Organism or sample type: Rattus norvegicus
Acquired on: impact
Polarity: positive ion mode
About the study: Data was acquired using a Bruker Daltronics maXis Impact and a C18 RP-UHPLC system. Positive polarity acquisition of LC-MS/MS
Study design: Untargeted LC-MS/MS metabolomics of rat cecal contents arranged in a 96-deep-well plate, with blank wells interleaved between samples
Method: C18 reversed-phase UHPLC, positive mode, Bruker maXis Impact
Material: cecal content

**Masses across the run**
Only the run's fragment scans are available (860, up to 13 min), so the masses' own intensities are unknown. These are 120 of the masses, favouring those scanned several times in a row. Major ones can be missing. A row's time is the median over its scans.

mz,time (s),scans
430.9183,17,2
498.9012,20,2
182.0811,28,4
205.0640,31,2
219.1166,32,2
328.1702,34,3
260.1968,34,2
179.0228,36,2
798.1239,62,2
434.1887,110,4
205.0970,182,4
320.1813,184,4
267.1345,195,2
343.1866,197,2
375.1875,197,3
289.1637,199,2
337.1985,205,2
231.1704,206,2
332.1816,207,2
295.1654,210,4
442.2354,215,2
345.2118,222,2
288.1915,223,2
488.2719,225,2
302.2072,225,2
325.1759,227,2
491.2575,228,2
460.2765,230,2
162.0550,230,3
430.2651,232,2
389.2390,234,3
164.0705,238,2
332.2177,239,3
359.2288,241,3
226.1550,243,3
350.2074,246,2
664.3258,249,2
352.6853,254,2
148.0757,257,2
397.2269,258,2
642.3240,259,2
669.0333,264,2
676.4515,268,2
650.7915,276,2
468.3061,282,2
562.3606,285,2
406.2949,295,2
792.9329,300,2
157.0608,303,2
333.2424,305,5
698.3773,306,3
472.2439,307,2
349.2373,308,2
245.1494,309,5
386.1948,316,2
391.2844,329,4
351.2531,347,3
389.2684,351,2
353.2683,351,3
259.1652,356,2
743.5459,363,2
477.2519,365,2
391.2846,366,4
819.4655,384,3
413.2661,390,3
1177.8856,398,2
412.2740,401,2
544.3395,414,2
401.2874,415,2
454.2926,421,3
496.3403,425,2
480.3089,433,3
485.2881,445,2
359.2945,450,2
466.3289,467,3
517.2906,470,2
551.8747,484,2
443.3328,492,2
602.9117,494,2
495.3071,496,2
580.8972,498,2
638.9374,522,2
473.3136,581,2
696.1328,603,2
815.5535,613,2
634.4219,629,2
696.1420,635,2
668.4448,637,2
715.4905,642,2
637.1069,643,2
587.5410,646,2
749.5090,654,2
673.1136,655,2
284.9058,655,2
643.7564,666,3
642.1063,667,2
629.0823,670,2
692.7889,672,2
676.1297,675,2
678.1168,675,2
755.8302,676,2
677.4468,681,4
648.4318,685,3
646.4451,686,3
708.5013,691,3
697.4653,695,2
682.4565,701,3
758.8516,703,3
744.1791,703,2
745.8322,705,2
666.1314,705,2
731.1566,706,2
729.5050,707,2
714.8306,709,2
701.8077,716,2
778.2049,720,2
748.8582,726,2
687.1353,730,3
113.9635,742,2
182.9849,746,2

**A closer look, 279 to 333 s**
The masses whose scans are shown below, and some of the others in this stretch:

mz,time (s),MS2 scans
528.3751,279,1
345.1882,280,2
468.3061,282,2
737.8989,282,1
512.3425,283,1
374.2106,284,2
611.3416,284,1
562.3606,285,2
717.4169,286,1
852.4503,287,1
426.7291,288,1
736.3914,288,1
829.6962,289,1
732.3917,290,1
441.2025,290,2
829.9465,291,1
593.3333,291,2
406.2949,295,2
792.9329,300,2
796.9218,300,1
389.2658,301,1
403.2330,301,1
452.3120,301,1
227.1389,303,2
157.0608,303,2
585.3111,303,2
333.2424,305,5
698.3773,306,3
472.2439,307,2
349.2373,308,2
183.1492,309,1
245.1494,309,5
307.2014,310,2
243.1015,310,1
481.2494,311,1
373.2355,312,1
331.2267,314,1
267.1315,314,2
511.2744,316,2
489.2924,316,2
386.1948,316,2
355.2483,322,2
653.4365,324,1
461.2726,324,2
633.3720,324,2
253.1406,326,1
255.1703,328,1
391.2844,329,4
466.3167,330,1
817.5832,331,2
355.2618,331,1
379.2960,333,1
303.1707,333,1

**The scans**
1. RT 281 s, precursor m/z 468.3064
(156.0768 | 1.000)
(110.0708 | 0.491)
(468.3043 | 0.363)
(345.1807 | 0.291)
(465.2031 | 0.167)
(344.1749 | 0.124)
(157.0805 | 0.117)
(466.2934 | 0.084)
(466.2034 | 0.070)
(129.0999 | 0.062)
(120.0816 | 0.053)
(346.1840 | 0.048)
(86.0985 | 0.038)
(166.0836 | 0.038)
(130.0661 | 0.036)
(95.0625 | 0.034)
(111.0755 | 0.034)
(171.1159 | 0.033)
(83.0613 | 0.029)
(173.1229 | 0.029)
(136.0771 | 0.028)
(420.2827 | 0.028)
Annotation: Ion C24H42N3O6+, likely [M+H]+ of C24H41N3O6; structure open. A better scan would help confirm this. (p = 0.72).
Candidates for C24H41N3O6 [M+H]+, with the chance of each:
- 0.14 CCCCCCCCC1OOC(CCCCCCCC(=O)NC(Cc2cnc[nH]2)C(=O)O)O1 (in silico)
- 0.86 none of these
Peaks:
- m/z 110.0708 C5H8N3+
- m/z 120.0816 C8H10N+
- m/z 156.0768 C6H10N3O2+
- m/z 468.3043 C24H42N3O6+ (precursor)

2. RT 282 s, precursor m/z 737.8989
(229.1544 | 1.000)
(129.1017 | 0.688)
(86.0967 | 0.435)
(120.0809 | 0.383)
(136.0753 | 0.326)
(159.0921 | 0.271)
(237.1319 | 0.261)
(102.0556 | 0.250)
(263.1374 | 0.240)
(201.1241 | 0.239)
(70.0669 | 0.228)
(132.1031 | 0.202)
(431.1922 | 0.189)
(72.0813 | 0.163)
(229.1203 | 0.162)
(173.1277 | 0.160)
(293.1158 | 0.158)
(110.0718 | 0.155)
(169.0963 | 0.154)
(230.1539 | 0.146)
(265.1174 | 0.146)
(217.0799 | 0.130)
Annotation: Small ions: 159.0921 C10H11N2+, 136.0753 C8H10NO+, 120.0809 C8H10N+, 86.0967 C5H12N+. Commonly read as 159.0921 (tryptophan immonium), 136.0753 (tyrosine immonium), 120.0809 (phenylalanine immonium), though other structures fit. No formula scored well. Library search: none.

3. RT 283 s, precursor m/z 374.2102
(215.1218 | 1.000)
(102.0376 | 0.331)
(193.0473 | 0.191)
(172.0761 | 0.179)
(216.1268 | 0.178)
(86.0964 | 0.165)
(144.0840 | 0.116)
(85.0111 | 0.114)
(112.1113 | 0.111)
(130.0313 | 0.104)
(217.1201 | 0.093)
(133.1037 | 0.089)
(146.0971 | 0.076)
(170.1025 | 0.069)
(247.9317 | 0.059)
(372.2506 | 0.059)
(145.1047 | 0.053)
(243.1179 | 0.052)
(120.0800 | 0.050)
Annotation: Tentative composition C17H32N3O4S+. A better scan would help confirm this. (p = 0.76).
Peaks:
- m/z 85.0111 C4H5S+
- m/z 86.0964 C5H12N+
- m/z 102.0376 C4H8NS+
- m/z 112.1113 C7H14N+
- m/z 120.0800 C8H10N+
- m/z 130.0313 C5H8NOS+
- m/z 133.1037 C7H17S+
- m/z 144.0840 C7H14NS+
- m/z 145.1047 C8H17S+
- m/z 146.0971 C10H12N+
- m/z 172.0761 C11H10NO+
- m/z 215.1218 C10H19N2OS+ (C7H13NO3 lost)

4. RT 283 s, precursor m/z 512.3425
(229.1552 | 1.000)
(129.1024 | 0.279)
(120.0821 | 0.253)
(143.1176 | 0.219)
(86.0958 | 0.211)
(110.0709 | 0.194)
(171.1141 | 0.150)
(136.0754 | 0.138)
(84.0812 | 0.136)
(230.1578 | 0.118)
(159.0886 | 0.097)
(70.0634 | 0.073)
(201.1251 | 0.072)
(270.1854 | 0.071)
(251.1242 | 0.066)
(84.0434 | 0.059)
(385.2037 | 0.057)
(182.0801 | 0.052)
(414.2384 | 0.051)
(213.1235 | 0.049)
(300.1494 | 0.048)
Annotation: Small ions: 143.1176 C7H15N2O+, 136.0754 C8H10NO+, 129.1024 C6H13N2O+, 110.0709 C5H8N3+, 84.0812 C5H10N+. Commonly read as 110.0709 (histidine immonium), though other structures fit. No formula scored well. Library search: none.

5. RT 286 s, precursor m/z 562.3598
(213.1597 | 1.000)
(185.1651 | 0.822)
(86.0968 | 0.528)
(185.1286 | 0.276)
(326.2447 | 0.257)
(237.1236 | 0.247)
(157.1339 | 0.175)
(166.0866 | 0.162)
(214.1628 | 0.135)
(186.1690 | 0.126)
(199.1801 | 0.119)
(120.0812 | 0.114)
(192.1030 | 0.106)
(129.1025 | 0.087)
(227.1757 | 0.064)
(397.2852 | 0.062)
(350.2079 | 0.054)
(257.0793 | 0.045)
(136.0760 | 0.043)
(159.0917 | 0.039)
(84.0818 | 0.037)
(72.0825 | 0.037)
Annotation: Ion C29H48N5O6+, likely [M+H]+ of C29H47N5O6; structure open. (p = 0.98). Likely class: Polypeptides.
Peaks:
- m/z 86.0968 C5H12N+
- m/z 120.0812 C8H10N+
- m/z 129.1025 C6H13N2O+
- m/z 136.0760 C8H10NO+
- m/z 157.1339 C8H17N2O+
- m/z 166.0866 C9H12NO2+
- m/z 185.1286 C9H17N2O2+
- m/z 185.1651 C10H21N2O+
- m/z 199.1801 C11H23N2O+
- m/z 213.1597 C11H21N2O2+
- m/z 227.1757 C12H23N2O2+
- m/z 237.1236 C12H17N2O3+
- m/z 326.2447 C17H32N3O3+
- m/z 350.2079 C18H28N3O4+
- m/z 397.2852 C25H37N2O2+ (C4H11N3O4 lost)

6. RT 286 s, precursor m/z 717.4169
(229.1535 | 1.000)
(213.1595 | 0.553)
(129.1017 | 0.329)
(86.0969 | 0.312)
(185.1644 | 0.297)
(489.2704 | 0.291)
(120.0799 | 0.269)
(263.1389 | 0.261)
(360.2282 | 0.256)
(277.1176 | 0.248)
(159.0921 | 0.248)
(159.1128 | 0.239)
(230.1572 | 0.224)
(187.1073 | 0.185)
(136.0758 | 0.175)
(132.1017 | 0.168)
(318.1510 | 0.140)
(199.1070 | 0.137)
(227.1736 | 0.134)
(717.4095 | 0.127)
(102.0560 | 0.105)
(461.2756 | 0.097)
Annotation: Ion C36H57N6O9+, likely [M+H]+ of C36H56N6O9; structure open. A better scan would help confirm this. (p = 0.81).
Peaks:
- m/z 86.0969 C5H12N+
- m/z 120.0799 C8H10N+
- m/z 129.1017 C6H13N2O+
- m/z 132.1017 C6H14NO2+
- m/z 136.0758 C8H10NO+
- m/z 159.0921 C10H11N2+
- m/z 159.1128 C7H15N2O2+
- m/z 185.1644 C10H21N2O+
- m/z 187.1073 C8H15N2O3+
- m/z 199.1070 C9H15N2O3+
- m/z 213.1595 C11H21N2O2+
- m/z 263.1389 C14H19N2O3+
- m/z 277.1176 C14H17N2O4+
- m/z 318.1510 C9H24N3O9+
- m/z 360.2282 C20H30N3O3+
- m/z 489.2704 C25H37N4O6+
- m/z 717.4095 C36H57N6O9+ (precursor)

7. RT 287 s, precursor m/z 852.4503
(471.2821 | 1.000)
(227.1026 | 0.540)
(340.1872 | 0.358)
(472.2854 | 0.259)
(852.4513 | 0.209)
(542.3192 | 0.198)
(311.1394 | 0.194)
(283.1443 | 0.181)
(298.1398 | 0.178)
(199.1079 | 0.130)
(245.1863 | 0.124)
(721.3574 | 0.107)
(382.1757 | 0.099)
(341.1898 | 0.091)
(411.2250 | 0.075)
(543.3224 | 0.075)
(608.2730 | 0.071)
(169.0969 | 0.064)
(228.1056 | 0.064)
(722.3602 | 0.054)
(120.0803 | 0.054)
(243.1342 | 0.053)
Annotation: Tentative composition C43H62N7O11+. (p = 0.69).
Peaks:
- m/z 120.0803 C8H10N+
- m/z 169.0969 C8H13N2O2+
- m/z 199.1079 C9H15N2O3+
- m/z 227.1026 C10H15N2O4+
- m/z 243.1342 C11H19N2O4+
- m/z 245.1863 C12H25N2O3+
- m/z 283.1443 C17H19N2O2+
- m/z 298.1398 C13H20N3O5+
- m/z 311.1394 C18H19N2O3+
- m/z 382.1757 C21H24N3O4+
- m/z 471.2821 C22H39N4O7+
- m/z 542.3192 C25H44N5O8+
- m/z 852.4513 C43H62N7O11+ (precursor)

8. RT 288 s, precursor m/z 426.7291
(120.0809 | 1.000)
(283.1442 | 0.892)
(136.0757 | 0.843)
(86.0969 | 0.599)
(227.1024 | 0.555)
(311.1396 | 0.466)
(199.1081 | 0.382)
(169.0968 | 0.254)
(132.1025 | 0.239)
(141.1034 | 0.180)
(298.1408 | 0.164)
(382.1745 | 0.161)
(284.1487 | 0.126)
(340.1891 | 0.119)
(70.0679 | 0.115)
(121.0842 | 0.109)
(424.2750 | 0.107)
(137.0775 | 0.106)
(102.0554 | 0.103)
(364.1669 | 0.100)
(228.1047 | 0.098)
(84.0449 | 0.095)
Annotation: Small ions: 169.0968 C8H13N2O2+, 136.0757 C8H10NO+, 120.0809 C8H10N+, 102.0554 C4H8NO2+, 86.0969 C5H12N+, 84.0449 C4H6NO+. Commonly read as 136.0757 (tyrosine immonium), 120.0809 (phenylalanine immonium), 86.0969 (leucine or isoleucine immonium), though other structures fit. No formula scored well. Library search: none.

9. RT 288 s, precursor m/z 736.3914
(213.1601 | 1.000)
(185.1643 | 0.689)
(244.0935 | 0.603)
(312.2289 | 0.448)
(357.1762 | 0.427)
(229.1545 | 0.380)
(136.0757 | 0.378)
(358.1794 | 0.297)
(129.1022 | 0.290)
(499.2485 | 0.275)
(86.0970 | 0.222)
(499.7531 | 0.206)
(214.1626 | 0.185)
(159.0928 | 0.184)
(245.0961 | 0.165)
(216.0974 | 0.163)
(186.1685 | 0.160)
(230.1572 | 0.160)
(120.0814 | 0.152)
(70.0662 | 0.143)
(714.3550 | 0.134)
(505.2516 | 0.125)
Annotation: Small ions: 136.0757 C8H10NO+, 129.1022 C6H13N2O+, 86.0970 C5H12N+. Commonly read as 136.0757 (tyrosine immonium), 86.0970 (leucine or isoleucine immonium), though other structures fit. No formula scored well. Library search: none.

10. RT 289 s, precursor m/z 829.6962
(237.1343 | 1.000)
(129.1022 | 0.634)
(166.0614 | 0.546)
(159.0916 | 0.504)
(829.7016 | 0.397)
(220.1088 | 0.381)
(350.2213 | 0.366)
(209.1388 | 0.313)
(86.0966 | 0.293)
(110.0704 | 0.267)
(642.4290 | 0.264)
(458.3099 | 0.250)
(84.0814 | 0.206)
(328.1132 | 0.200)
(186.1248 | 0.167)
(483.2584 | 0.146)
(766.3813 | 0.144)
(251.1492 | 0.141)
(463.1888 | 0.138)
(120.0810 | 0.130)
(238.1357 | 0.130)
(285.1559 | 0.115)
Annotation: Small ions: 159.0916 C10H11N2+, 129.1022 C6H13N2O+, 120.0810 C8H10N+, 86.0966 C5H12N+. Commonly read as 159.0916 (tryptophan immonium), 86.0966 (leucine or isoleucine immonium), though other structures fit. No formula scored well. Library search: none.

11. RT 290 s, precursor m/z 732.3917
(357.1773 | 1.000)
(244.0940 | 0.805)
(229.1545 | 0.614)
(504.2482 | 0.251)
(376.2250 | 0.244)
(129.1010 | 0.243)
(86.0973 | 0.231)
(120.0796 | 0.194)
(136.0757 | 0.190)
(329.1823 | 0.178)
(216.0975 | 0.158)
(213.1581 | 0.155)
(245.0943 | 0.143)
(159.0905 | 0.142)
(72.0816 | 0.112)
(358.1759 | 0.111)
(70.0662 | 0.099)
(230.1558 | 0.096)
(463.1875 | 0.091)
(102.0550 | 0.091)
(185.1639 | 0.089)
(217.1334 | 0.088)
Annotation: Small ions: 136.0757 C8H10NO+, 102.0550 C4H8NO2+. Commonly read as 136.0757 (tyrosine immonium), though other structures fit. No formula scored well. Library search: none.

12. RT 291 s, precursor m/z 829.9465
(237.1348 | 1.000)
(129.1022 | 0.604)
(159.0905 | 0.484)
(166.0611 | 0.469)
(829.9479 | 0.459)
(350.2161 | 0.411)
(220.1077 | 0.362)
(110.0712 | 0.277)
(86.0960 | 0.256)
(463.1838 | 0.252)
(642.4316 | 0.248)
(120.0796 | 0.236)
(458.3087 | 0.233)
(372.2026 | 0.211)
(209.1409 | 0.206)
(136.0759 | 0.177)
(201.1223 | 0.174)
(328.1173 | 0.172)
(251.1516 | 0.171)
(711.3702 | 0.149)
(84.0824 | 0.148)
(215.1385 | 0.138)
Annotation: Small ions: 136.0759 C8H10NO+, 129.1022 C6H13N2O+, 110.0712 C5H8N3+, 86.0960 C5H12N+. Commonly read as 136.0759 (tyrosine immonium), 110.0712 (histidine immonium), 86.0960 (leucine or isoleucine immonium), though other structures fit. No formula scored well. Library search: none.

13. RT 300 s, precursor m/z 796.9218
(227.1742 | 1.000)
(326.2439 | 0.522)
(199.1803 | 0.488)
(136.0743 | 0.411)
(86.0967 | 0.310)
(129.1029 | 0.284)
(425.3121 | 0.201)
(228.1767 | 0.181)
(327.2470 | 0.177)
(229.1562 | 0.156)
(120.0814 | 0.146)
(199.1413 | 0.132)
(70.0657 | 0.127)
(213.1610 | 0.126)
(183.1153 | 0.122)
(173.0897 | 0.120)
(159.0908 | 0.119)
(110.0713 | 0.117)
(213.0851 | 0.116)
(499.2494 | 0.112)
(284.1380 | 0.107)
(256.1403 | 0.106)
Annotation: Small ions: 110.0713 C5H8N3+, 86.0967 C5H12N+, 70.0657 C4H8N+. Commonly read as 86.0967 (leucine or isoleucine immonium), though other structures fit. No formula scored well. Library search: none.

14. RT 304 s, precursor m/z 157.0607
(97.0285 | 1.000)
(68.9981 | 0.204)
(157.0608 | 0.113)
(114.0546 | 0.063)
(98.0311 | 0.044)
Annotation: Composition C6H9N2O3+; not identified further. (p = 1.00). Likely class: Diazines. Possibly formed in the source.
Peaks:
- m/z 97.0285 C5H5O2+ (CH4N2O lost)
- m/z 114.0546 C5H8NO2+ (HNCO lost)
- m/z 157.0608 C6H9N2O3+ (precursor)

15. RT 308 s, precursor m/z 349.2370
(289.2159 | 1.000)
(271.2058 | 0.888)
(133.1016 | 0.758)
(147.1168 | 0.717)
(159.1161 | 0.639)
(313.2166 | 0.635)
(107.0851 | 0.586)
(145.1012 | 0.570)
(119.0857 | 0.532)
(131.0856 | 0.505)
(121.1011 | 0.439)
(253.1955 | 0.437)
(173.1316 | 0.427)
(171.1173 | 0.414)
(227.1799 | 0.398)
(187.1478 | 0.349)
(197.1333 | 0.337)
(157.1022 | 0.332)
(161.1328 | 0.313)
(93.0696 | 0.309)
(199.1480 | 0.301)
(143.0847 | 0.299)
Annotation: Composition C21H33O4+; not identified further. (p = 1.00). Likely class: Steroids and steroid derivatives.
Peaks:
- m/z 93.0696 C7H9+
- m/z 107.0851 C8H11+
- m/z 119.0857 C9H11+
- m/z 121.1011 C9H13+
- m/z 131.0856 C10H11+
- m/z 133.1016 C10H13+
- m/z 143.0847 C11H11+
- m/z 145.1012 C11H13+
- m/z 147.1168 C11H15+
- m/z 159.1161 C12H15+ (C9H18O4 lost)
- m/z 161.1328 C12H17+ (C9H16O4 lost)
- m/z 171.1173 C13H15+ (C8H18O4 lost)
- m/z 173.1316 C13H17+ (C8H16O4 lost)
- m/z 187.1478 C14H19+ (C7H14O4 lost)
- m/z 199.1480 C15H19+ (C6H14O4 lost)
- m/z 227.1799 C17H23+ (C4H10O4 lost)
- m/z 253.1955 C19H25+
- m/z 271.2058 C19H27O+ (C2H6O3 lost)
- m/z 289.2159 C19H29O2+ (C2H4O2 lost)
- m/z 313.2166 C21H29O2+ (2 H2O lost)

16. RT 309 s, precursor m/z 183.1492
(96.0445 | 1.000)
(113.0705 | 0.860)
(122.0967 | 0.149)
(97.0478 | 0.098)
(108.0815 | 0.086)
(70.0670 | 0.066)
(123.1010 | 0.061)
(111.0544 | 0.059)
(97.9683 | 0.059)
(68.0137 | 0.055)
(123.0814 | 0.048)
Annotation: Ion C10H19N2O+, likely [M+H]+ of C10H18N2O; structure open. (p = 0.82).
Peaks:
- m/z 68.0137 C3H2NO+ (C7H17N lost)
- m/z 96.0445 C5H6NO+ (C5H13N lost)
- m/z 108.0815 C7H10N+ (C3H9NO lost)
- m/z 111.0544 C5H7N2O+ (C5H12 lost)
- m/z 113.0705 C5H9N2O+ (C5H10 lost)
- m/z 122.0967 C8H12N+ (C2H7NO lost)

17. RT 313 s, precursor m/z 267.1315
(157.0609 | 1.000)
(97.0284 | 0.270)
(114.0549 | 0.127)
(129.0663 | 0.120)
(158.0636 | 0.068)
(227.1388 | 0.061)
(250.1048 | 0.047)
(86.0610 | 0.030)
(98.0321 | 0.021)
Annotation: [M+Na]+ of C11H20N2O4; best candidate, uncertain: 2-(carbamoylcarbamoyl)-2-ethyl-3-methylhexanoic acid, CCCC(C)C(CC)(C(=O)O)C(=O)NC(N)=O. (p = 0.61). Likely class: Carboxylic acids and derivatives. This ion alone may not settle the call.
Peaks:
- m/z 97.0284 C5H5O2+ (C6H15N2NaO2 lost)
- m/z 114.0549 C5H8NO2+ (C6H12NNaO2 lost)
- m/z 129.0663 C5H9N2O2+ (C6H11NaO2 lost)
- m/z 157.0609 C6H9N2O3+ (C5H11NaO lost)
- m/z 227.1388 C11H19N2O3+ (HNaO lost)
- m/z 250.1048 C11H17NNaO4+ (NH3 lost)

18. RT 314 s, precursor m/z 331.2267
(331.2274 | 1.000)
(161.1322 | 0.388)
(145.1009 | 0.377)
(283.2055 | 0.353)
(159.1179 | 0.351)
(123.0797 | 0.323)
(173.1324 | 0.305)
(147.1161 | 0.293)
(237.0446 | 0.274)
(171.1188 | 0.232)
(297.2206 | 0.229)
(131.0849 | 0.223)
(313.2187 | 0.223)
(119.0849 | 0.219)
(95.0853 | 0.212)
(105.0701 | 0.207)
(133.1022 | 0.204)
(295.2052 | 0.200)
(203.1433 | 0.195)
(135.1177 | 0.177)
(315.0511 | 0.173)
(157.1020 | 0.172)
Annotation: Composition C21H31O3+; not identified further. (p = 1.00).
Candidates for C21H30O3 [M+H]+, with the chance of each:
- 0.21 21-hydroxyprogesterone64-85-7, CC12CCC(=O)C=C1CCC1C2CCC2(C)C(C(=O)CO)CCC12
- 0.15 19-Hydroxyprogesterone, CC(=O)C1CCC2C3CCC4=CC(=O)CCC4(CO)C3CCC12C
- 0.10 CC12CCC(O)CC1=CCC1C2CCC2(C)C1CCC21OCC1=O
- 0.54 none of these
Peaks:
- m/z 95.0853 C7H11+
- m/z 105.0701 C8H9+
- m/z 119.0849 C9H11+
- m/z 123.0797 C8H11O+
- m/z 131.0849 C10H11+
- m/z 135.1177 C10H15+ (C11H16O3 lost)
- m/z 145.1009 C11H13+ (C10H18O3 lost)
- m/z 147.1161 C11H15+ (C10H16O3 lost)
- m/z 157.1020 C12H13+ (C9H18O3 lost)
- m/z 161.1322 C12H17+ (C9H14O3 lost)
- m/z 173.1324 C13H17+ (C8H14O3 lost)
- m/z 203.1433 C14H19O+ (C7H12O2 lost)
- m/z 283.2055 C20H27O+ (CH4O2 lost)
- m/z 295.2052 C21H27O+ (2 H2O lost)
- m/z 331.2274 C21H31O3+ (precursor)

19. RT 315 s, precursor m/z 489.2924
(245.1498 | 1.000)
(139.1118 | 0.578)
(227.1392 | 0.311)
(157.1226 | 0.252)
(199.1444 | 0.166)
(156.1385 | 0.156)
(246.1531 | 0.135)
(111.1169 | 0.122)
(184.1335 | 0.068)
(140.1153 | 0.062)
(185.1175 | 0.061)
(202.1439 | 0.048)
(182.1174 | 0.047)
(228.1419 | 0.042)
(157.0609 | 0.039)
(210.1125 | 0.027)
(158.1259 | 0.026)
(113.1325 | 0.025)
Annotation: Appears at about the same time as scan 17, and together they fit one molecule, C11H20N2O4, as [M+Na]+ there and [2M+H]+ here. That would make the ion C22H41N4O8+.
Peaks:
- m/z 111.1169 C8H15+
- m/z 139.1118 C9H15O+
- m/z 156.1385 C9H18NO+
- m/z 157.1226 C9H17O2+
- m/z 182.1174 C10H16NO2+
- m/z 184.1335 C10H18NO2+
- m/z 185.1175 C10H17O3+
- m/z 199.1444 C10H19N2O2+
- m/z 202.1439 C10H20NO3+
- m/z 227.1392 C11H19N2O3+
- m/z 245.1498 C11H21N2O4+

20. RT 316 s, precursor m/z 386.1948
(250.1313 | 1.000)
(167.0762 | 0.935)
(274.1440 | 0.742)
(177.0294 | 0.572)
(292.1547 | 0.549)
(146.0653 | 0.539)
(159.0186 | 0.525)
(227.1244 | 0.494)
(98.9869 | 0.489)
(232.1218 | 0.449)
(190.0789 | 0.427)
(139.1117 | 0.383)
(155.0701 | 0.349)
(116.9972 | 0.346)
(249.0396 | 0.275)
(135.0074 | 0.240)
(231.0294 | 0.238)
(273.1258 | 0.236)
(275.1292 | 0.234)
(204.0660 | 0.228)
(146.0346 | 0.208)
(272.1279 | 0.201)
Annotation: Small ions: 155.0701 C8H11O3+, 139.1117 C9H15O+. No formula scored well. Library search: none.

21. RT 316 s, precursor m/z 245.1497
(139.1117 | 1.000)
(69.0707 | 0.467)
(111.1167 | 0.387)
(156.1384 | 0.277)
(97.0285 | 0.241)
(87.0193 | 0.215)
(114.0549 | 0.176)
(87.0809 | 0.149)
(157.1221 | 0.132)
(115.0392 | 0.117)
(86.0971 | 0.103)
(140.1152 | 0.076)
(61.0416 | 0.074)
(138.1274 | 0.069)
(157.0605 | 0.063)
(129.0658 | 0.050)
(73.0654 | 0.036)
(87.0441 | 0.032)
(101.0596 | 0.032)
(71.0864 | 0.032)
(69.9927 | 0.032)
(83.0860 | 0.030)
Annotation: [M+H]+ of C11H20N2O4; best candidate, uncertain: 2-(carbamoylcarbamoyl)-2-ethyl-3-methylhexanoic acid, CCCC(C)C(CC)(C(=O)O)C(=O)NC(N)=O. (p = 0.63). Likely class: Carboxylic acids and derivatives.
Candidates for C11H20N2O4 [M+H]+, with the chance of each:
- 0.63 2-(carbamoylcarbamoyl)-2-ethyl-3-methylhexanoic acid, CCCC(C)C(CC)(C(=O)O)C(=O)NC(N)=O
- 0.37 none of these
Peaks:
- m/z 69.0707 C5H9+ (C6H12N2O4 lost)
- m/z 86.0971 C5H12N+ (C6H9NO4 lost)
- m/z 87.0193 C2H3N2O2+ (C9H18O2 lost)
- m/z 87.0809 C5H11O+ (C6H10N2O3 lost)
- m/z 97.0285 C5H5O2+ (C6H16N2O2 lost)
- m/z 111.1167 C8H15+ (C3H6N2O4 lost)
- m/z 114.0549 C5H8NO2+ (C6H13NO2 lost)
- m/z 115.0392 C5H7O3+ (C6H14N2O lost)
- m/z 129.0658 C5H9N2O2+ (C6H12O2 lost)
- m/z 138.1274 C9H16N+ (C2H5NO4 lost)
- m/z 139.1117 C9H15O+ (C2H6N2O3 lost)
- m/z 156.1384 C9H18NO+ (C2H3NO3 lost)
- m/z 157.0605 C6H9N2O3+ (C5H12O lost)
- m/z 157.1221 C9H17O2+ (C2H4N2O2 lost)

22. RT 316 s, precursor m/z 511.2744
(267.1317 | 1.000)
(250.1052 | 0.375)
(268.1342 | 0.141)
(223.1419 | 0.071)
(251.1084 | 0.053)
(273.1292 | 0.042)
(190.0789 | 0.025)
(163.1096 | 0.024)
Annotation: Appears at about the same time as scan 17, and the two masses fit one molecule, C11H20N2O4, as [M+Na]+ there and [2M+Na]+ here. That would make the ion C22H40N4NaO8+.
Peaks:
- m/z 223.1419 C10H20N2NaO2+
- m/z 250.1052 C11H17NNaO4+
- m/z 267.1317 C11H20N2NaO4+
- m/z 273.1292 C8H21N2O8+

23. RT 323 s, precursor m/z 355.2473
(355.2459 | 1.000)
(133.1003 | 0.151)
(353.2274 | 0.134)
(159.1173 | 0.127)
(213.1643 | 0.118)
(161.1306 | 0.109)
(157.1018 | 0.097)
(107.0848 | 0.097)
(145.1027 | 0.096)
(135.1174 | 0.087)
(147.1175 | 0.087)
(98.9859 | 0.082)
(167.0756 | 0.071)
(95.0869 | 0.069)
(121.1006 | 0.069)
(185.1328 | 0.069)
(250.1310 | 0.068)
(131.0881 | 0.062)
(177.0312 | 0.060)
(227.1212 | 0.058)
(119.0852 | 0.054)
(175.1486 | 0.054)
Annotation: Tentative composition C20H35O5+.

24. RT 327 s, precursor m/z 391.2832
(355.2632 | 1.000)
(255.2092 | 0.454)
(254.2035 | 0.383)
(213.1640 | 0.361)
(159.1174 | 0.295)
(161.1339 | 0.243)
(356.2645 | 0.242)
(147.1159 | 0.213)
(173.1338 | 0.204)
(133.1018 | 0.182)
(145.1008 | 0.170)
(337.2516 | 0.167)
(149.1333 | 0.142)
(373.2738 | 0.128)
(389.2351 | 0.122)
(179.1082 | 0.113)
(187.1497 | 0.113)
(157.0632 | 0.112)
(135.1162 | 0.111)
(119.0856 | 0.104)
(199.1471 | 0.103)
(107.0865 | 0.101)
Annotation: Ion C24H39O4+, likely [M+H-H2O]+ of C24H40O5; structure open. (p = 0.93).
Candidates, with the chance of each:
- 0.16 3alpha,12alpha-Dihydroxy-5beta-chol-8-en-24-oic Acid, CC(CCC(=O)O)C1CCC2C3=C(CC(O)C21C)C1(C)CCC(O)CC1CC3 as [M+H]+
- 0.10 cholic acid, CC(CCC(=O)O)C1CCC2C3C(O)CC4CC(O)CCC4(C)C3CC(O)C12C as [M+H-H2O]+
- 0.03 avicholic acid, CC(CCC(=O)O)C1C(O)CC2C3C(O)CC4CC(O)CCC4(C)C3CCC21C as [M+H-H2O]+
- 0.71 none of these
Peaks:
- m/z 107.0865 C8H11+
- m/z 119.0856 C9H11+
- m/z 133.1018 C10H13+
- m/z 135.1162 C10H15+
- m/z 145.1008 C11H13+
- m/z 147.1159 C11H15+
- m/z 149.1333 C11H17+
- m/z 159.1174 C12H15+
- m/z 199.1471 C15H19+ (C9H20O4 lost)
- m/z 213.1640 C16H21+ (C8H18O4 lost)
- m/z 254.2035 C19H26+•
- m/z 337.2516 C24H33O+ (3 H2O lost)
- m/z 355.2632 C24H35O2+ (2 H2O lost)
- m/z 373.2738 C24H37O3+ (H2O lost)

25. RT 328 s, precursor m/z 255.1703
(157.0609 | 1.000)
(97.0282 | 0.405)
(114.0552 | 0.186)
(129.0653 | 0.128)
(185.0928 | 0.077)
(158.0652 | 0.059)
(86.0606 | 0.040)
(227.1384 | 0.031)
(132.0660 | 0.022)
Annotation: Ion C13H23N2O3+, likely [M+H]+ of C13H22N2O3; structure open. (p = 0.97).
Peaks:
- m/z 97.0282 C5H5O2+ (C8H18N2O lost)
- m/z 114.0552 C5H8NO2+ (C8H15NO lost)
- m/z 129.0653 C5H9N2O2+ (C8H14O lost)
- m/z 157.0609 C6H9N2O3+ (C7H14 lost)
- m/z 185.0928 C8H13N2O3+ (C5H10 lost)

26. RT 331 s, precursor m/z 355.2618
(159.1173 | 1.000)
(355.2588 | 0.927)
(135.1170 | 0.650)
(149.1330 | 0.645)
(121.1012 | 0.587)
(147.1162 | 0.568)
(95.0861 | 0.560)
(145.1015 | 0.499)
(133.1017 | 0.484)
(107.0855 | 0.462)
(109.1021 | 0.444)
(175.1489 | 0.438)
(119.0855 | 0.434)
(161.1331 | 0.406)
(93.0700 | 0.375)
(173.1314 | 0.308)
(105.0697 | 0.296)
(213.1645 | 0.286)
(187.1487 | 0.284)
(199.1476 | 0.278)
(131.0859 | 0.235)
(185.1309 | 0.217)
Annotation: Small ions: 159.1173 C12H15+, 147.1162 C11H15+, 145.1015 C11H13+, 135.1170 C10H15+, 133.1017 C10H13+, 131.0859 C10H11+, 121.1012 C9H13+, 119.0855 C9H11+, 107.0855 C8H11+, 105.0697 C8H9+, 93.0700 C7H9+. No formula scored well. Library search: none.

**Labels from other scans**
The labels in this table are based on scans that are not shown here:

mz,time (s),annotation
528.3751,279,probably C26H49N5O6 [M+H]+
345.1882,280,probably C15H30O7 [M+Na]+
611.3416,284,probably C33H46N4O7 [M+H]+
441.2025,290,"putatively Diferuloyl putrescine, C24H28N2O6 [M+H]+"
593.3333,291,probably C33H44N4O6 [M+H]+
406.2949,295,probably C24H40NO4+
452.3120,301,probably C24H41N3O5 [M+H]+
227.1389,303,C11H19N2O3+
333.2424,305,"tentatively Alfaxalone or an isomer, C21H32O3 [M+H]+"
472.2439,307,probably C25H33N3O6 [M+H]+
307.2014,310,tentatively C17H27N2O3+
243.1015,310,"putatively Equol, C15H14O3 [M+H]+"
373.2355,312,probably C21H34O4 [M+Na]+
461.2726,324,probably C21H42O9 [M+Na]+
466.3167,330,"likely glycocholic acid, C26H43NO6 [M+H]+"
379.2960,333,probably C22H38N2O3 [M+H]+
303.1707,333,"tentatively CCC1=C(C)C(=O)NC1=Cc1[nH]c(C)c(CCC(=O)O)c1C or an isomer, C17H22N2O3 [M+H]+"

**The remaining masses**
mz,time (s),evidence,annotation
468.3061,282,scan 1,probably C24H41N3O6 [M+H]+
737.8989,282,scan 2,not assigned
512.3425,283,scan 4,not assigned
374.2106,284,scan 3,tentatively C17H32N3O4S+
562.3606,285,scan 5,probably C29H47N5O6 [M+H]+
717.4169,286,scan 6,probably C36H56N6O9 [M+H]+
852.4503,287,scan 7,tentatively C43H62N7O11+
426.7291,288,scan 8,not assigned
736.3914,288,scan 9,not assigned
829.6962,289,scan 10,not assigned
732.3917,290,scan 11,not assigned
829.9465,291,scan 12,not assigned
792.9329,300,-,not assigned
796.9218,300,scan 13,not assigned
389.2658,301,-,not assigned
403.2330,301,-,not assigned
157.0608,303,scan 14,C6H9N2O3+
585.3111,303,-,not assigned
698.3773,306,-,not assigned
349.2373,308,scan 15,C21H33O4+
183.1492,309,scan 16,probably C10H18N2O [M+H]+
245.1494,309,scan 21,"tentatively 2-(carbamoylcarbamoyl)-2-ethyl-3-methylhexanoic acid, C11H20N2O4 [M+H]+"
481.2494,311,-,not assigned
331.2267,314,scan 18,C21H31O3+
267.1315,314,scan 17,"tentatively 2-(carbamoylcarbamoyl)-2-ethyl-3-methylhexanoic acid, C11H20N2O4 [M+Na]+"
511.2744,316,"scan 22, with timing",probably [2M+Na]+ of the molecule that gives 267.1315 (C11H20N2O4)
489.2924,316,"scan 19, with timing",probably [2M+H]+ of the molecule that gives 267.1315 (C11H20N2O4)
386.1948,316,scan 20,not assigned
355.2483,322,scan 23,tentatively C20H35O5+
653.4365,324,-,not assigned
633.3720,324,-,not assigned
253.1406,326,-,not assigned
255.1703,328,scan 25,probably C13H22N2O3 [M+H]+
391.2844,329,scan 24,probably C24H40O5 [M+H-H2O]+
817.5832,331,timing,probably [2M+H]+ of the molecule that gives 391.2844 (C24H40O5)
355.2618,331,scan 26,not assigned

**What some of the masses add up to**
- At 314 s, 3 masses probably come from one molecule, tentatively 2-(carbamoylcarbamoyl)-2-ethyl-3-methylhexanoic acid (C11H20N2O4): 267.1315 [M+Na]+, 489.2924 [2M+H]+ and 511.2744 [2M+Na]+.
- At 329 s, 2 masses probably come from one molecule, C24H40O5: 391.2844 [M+H-H2O]+ and 817.5832 [2M+H]+.